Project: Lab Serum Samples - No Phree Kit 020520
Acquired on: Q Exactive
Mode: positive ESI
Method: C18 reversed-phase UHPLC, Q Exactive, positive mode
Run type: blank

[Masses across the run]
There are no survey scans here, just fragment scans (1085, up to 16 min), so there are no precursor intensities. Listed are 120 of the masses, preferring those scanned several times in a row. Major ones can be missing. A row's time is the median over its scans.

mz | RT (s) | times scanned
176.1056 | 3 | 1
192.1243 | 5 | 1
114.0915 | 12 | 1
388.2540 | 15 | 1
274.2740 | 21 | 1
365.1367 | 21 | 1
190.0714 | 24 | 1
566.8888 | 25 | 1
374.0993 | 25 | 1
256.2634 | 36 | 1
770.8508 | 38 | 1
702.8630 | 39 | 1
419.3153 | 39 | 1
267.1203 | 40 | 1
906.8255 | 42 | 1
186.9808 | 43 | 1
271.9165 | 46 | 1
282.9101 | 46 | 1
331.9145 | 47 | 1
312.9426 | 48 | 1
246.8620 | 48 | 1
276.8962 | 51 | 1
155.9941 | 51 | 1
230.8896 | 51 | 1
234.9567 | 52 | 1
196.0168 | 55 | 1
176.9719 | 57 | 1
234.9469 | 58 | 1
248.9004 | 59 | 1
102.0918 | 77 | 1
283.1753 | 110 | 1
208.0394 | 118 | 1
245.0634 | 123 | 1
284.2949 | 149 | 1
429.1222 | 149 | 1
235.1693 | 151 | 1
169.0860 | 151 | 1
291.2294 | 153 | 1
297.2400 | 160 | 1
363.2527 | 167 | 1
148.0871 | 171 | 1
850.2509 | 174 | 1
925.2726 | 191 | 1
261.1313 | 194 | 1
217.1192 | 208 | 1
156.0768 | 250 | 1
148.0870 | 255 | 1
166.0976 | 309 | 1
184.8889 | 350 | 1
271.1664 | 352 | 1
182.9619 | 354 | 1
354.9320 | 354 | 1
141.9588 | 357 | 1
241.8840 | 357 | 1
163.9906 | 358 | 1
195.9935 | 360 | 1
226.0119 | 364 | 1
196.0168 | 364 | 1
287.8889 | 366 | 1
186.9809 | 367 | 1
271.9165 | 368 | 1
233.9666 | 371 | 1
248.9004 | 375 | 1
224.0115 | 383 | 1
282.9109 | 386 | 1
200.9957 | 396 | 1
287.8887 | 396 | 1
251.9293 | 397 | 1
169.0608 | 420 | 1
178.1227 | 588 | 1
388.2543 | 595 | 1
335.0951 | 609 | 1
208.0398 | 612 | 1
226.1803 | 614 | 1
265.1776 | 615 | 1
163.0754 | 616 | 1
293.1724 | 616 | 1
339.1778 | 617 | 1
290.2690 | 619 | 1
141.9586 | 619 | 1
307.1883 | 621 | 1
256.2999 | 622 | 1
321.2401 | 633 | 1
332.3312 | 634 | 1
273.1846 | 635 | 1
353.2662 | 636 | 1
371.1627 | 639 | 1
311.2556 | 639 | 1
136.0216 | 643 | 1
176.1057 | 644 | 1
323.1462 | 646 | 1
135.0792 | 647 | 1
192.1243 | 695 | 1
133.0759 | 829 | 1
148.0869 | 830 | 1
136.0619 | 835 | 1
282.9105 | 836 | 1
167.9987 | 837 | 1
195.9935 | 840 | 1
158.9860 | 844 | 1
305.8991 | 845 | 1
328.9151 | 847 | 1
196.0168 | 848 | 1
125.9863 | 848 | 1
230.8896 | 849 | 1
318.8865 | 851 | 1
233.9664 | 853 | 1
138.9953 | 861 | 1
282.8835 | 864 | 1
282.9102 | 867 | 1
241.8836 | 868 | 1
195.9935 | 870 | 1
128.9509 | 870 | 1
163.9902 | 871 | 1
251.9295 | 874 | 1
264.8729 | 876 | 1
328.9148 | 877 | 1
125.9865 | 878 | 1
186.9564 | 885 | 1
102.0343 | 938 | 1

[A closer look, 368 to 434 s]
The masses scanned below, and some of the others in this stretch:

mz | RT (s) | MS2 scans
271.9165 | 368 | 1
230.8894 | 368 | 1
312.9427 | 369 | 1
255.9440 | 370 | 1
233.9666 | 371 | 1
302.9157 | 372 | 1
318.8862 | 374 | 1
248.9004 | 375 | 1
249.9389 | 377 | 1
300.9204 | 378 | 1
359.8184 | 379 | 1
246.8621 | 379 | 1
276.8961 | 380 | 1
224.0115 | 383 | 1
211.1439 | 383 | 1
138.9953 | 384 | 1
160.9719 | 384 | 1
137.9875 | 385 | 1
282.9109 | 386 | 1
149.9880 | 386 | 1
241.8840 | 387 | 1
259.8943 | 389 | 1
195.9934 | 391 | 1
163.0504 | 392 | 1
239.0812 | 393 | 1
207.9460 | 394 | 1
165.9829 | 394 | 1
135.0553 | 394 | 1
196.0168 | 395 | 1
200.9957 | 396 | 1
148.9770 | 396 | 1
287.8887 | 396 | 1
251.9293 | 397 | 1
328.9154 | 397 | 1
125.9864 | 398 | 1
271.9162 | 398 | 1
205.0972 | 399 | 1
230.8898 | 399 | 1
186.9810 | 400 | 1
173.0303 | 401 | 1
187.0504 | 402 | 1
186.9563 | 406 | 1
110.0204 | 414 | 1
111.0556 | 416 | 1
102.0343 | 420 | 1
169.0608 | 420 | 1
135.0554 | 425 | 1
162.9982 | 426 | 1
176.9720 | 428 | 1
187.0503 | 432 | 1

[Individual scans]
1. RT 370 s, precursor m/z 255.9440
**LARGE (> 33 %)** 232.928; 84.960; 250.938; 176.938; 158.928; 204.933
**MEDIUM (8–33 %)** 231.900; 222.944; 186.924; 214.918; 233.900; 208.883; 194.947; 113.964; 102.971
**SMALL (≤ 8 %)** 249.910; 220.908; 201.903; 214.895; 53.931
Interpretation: Reads as inorganic or metal-containing ion. Estimated probability 0.80.

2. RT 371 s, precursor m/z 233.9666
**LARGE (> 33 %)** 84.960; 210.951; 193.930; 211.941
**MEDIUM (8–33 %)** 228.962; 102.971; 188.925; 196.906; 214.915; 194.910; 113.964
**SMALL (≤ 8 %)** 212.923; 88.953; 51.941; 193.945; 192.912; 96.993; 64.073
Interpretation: Reads as inorganic or metal-containing ion. Estimated probability 0.80.

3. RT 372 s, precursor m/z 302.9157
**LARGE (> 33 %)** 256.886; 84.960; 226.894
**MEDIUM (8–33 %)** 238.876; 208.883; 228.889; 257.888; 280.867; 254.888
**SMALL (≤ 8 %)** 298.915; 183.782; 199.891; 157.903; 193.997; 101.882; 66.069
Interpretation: Reads as inorganic or metal-containing ion. Estimated probability 0.80.

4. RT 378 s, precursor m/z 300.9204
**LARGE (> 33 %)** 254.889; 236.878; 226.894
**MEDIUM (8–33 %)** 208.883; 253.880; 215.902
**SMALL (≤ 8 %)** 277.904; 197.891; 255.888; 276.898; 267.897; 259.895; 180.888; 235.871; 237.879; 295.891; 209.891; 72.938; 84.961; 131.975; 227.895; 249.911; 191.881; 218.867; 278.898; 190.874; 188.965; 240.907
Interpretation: Reads as inorganic or metal-containing ion. Estimated probability 0.80.

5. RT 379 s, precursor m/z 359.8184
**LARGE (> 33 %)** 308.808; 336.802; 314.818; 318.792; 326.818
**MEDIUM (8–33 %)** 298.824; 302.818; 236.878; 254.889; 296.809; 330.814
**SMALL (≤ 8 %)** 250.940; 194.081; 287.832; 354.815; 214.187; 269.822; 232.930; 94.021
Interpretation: Reads as inorganic or metal-containing ion. Estimated probability 0.80.

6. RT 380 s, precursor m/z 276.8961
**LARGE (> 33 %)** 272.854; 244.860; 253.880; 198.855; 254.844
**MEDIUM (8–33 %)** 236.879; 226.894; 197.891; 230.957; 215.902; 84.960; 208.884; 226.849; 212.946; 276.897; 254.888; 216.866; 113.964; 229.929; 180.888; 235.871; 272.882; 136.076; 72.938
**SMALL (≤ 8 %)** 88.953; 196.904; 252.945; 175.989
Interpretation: Reads as inorganic or metal-containing ion. Estimated probability 0.80.

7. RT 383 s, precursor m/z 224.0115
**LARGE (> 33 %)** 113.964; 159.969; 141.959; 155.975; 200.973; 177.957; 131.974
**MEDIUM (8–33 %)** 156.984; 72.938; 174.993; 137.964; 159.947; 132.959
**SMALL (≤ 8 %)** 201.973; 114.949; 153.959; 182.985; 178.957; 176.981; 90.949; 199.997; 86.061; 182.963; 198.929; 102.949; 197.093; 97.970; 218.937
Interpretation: Reads as inorganic or metal-containing ion. Estimated probability 0.80.

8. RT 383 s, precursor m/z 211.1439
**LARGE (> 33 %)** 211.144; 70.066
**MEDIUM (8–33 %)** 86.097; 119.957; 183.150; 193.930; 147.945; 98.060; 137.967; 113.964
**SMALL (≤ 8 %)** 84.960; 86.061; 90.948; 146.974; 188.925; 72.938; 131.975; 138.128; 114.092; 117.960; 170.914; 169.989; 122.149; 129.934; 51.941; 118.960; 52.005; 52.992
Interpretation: Likely formula C11H18N2O2 ([M+H]+, ion C11H19N2O2+). Estimated probability 0.87. Likely class: Carboxylic acids and derivatives.
Structure candidates for C11H18N2O2 [M+H]+, most likely first:
- 35% Cyclo(proline-leucine), CC(C)CC1NC(=O)C2CCCN2C1=O
- 65% something else
Fragment ions:
- m/z 70.066 C4H8N+ (loss of C7H11NO2)
- m/z 86.061 C4H8NO+ (loss of C7H11NO)
- m/z 86.097 C5H12N+ (loss of C6H7NO2)
- m/z 98.060 C5H8NO+ (loss of C6H11NO)
- m/z 114.092 C6H12NO+ (loss of C5H7NO)
- m/z 138.128 C9H16N+ (loss of C2H3NO2)
- m/z 183.150 C10H19N2O+ (loss of CO)
- m/z 211.144 precursor

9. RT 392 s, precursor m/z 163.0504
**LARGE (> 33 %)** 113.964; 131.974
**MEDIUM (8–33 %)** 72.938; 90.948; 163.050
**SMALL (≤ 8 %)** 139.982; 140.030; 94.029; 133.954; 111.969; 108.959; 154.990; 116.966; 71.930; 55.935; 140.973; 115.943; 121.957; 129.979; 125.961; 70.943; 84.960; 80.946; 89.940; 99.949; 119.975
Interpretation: Ion formula probably C8H7N2O2+. Much of the strong signal is not assigned to this ion.

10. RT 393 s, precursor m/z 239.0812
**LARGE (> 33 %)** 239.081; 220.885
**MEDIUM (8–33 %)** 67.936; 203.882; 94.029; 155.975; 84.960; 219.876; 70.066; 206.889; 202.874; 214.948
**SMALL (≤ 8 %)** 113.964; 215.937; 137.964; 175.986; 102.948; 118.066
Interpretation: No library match. Formula: undetermined. Fragments with one fitting formula: 118.066 C8H8N+, 94.029 C5H4NO+, 70.066 C4H8N+.

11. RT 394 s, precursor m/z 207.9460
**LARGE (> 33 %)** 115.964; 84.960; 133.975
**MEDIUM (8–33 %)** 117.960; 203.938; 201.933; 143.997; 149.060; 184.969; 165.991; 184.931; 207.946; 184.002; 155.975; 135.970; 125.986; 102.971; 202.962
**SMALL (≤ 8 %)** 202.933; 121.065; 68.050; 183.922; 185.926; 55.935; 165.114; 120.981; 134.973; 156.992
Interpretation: Reads as inorganic or metal-containing ion. Estimated probability 0.80.

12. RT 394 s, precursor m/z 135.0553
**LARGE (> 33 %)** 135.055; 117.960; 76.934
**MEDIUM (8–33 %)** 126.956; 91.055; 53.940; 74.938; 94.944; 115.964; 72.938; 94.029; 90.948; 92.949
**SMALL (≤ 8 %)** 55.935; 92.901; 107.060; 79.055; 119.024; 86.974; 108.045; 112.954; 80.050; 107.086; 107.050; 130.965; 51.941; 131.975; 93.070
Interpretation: The ion is C7H7N2O+. Much of the strong signal is not assigned to this ion.

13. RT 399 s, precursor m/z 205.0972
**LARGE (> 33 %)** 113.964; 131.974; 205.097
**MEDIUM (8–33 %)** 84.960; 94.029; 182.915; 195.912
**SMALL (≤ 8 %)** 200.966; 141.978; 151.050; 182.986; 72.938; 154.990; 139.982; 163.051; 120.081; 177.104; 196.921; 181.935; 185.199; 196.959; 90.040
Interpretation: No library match. Formula: undetermined. Fragments with one fitting formula: 120.081 C8H10N+, 94.029 C5H4NO+.

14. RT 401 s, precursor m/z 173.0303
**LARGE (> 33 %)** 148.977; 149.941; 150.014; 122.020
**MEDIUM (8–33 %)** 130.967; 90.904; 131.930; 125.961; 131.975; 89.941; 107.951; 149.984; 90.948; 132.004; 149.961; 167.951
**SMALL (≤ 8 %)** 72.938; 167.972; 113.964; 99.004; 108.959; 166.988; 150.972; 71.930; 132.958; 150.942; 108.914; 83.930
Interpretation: Reads as inorganic or metal-containing ion. Estimated probability 0.80.

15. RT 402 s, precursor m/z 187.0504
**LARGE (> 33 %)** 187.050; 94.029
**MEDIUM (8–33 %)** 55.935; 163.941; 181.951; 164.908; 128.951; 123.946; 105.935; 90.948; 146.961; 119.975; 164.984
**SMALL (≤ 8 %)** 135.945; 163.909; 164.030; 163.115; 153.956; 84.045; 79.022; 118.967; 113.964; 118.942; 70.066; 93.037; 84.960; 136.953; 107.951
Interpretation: Possibly a dimer of the ion at 94.029. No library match. Formula: undetermined. Fragments with one fitting formula: 94.029 C5H4NO+.

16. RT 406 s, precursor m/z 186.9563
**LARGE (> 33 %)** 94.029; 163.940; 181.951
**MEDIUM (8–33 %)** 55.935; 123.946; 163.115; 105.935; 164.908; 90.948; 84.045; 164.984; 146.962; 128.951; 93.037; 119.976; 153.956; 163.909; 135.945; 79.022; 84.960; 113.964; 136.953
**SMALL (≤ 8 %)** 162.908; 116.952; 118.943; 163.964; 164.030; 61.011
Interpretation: Reads as inorganic or metal-containing ion. Estimated probability 0.65.

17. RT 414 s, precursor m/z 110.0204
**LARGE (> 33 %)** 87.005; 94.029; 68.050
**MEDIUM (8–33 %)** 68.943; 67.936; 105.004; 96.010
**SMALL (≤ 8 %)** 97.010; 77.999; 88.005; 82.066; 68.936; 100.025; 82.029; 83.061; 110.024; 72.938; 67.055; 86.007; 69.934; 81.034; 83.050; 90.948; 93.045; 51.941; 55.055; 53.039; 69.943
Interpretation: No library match. Formula: undetermined.

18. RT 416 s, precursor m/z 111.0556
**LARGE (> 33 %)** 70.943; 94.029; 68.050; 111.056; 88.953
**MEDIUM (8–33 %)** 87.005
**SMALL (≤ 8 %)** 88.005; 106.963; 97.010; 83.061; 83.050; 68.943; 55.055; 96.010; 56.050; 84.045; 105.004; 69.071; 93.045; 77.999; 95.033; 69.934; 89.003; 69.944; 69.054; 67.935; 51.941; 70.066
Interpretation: Likely formula C5H6N2O ([M+H]+, ion C5H7N2O+).

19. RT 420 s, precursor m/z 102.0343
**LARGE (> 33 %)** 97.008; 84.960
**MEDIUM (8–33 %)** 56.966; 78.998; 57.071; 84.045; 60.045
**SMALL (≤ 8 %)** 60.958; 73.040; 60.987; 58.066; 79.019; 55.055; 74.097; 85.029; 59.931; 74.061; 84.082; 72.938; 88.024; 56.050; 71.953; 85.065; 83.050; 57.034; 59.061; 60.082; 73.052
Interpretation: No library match. Formula: undetermined.

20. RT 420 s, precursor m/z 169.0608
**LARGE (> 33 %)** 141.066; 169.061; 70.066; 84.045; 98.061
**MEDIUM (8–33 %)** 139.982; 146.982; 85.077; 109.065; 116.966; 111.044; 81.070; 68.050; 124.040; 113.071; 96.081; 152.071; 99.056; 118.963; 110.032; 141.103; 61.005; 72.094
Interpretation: Likely formula C7H8N2O3 ([M+H]+, ion C7H9N2O3+). Estimated probability 0.79.
Fragment ions:
- m/z 68.050 C4H6N+ (loss of C3H3NO3)
- m/z 70.066 C4H8N+ (loss of C3HNO3)
- m/z 81.070 C6H9+ (loss of CN2O3)
- m/z 84.045 C4H6NO+ (loss of C3H3NO2)
- m/z 85.077 C4H9N2+ (loss of C3O3)
- m/z 98.061 C5H8NO+ (loss of C2HNO2)
- m/z 99.056 C4H7N2O+ (loss of C3H2O2)
- m/z 111.044 C6H7O2+ (loss of CH2N2O)
- m/z 113.071 C5H9N2O+ (loss of C2O2)
- m/z 124.040 C6H6NO2+ (loss of CH3NO)
- m/z 141.066 C6H9N2O2+ (loss of CO)
- m/z 169.061 precursor

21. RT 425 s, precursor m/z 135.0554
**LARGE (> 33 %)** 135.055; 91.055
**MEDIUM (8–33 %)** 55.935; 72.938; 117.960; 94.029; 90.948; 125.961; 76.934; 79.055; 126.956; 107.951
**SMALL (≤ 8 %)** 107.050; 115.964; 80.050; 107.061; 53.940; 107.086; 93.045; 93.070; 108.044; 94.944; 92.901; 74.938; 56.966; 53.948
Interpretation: The ion is C7H7N2O+.

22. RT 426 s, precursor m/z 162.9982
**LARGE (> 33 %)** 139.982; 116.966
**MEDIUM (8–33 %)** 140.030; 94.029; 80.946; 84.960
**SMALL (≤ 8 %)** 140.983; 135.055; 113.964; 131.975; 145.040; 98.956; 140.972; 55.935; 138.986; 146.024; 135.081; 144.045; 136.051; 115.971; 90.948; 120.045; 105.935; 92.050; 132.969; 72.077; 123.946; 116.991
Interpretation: Reads as inorganic or metal-containing ion. Estimated probability 0.80.

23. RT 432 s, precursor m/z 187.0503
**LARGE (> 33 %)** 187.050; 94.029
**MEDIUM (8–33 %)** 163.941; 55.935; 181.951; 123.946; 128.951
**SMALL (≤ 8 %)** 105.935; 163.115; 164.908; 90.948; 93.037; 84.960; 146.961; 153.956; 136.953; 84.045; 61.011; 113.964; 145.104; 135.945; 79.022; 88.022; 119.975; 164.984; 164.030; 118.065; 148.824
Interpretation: Possibly a dimer of the ion at 94.029. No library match. Formula: undetermined. Fragments with one fitting formula: 94.029 C5H4NO+, 84.045 C4H6NO+.

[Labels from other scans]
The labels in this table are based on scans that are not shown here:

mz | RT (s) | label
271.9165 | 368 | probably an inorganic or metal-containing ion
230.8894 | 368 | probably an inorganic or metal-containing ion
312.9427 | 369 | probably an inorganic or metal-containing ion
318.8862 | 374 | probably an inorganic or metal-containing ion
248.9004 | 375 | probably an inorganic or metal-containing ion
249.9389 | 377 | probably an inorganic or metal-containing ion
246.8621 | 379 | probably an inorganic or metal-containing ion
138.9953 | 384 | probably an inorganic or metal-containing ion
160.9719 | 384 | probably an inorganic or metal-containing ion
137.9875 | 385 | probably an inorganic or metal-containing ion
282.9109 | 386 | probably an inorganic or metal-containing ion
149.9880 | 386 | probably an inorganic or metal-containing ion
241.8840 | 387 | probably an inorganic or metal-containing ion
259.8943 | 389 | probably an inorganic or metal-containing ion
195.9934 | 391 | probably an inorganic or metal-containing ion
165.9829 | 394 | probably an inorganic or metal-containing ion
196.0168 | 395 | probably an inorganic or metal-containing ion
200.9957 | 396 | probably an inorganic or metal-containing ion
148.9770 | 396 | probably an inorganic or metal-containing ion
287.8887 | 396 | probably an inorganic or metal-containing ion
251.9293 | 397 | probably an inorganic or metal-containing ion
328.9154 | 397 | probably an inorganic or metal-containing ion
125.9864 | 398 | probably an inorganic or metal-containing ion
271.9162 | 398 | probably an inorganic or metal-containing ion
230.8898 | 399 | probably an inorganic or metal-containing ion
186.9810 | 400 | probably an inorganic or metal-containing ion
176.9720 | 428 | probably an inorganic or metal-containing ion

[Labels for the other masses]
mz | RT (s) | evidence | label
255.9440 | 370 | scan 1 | probably an inorganic or metal-containing ion
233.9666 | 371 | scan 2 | probably an inorganic or metal-containing ion
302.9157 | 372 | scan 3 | probably an inorganic or metal-containing ion
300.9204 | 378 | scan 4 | probably an inorganic or metal-containing ion
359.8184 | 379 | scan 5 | probably an inorganic or metal-containing ion
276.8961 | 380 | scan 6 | probably an inorganic or metal-containing ion
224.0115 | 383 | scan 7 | probably an inorganic or metal-containing ion
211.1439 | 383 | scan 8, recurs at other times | probably C11H18N2O2 [M+H]+ (perhaps background, or a peak's tail)
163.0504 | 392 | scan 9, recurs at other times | tentatively C8H7N2O2+ (the spectrum may be mixed) (perhaps background, or a peak's tail)
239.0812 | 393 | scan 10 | unassigned
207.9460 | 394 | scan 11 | probably an inorganic or metal-containing ion
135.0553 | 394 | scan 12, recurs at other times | probably C7H7N2O+ (the spectrum may be mixed) (perhaps background, or a peak's tail)
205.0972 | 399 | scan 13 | unassigned
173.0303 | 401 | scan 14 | probably an inorganic or metal-containing ion
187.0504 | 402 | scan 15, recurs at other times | unassigned (perhaps background, or a peak's tail)
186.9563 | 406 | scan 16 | probably an inorganic or metal-containing ion
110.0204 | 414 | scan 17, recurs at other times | unassigned (perhaps background, or a peak's tail)
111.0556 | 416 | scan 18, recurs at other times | probably C5H6N2O [M+H]+ (perhaps background, or a peak's tail)
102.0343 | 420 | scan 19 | unassigned
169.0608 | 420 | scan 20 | probably C7H8N2O3 [M+H]+
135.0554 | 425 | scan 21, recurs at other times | probably C7H7N2O+ (perhaps background, or a peak's tail)
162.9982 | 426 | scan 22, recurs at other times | probably an inorganic or metal-containing ion (perhaps background, or a peak's tail)
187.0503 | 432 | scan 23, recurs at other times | unassigned (perhaps background, or a peak's tail)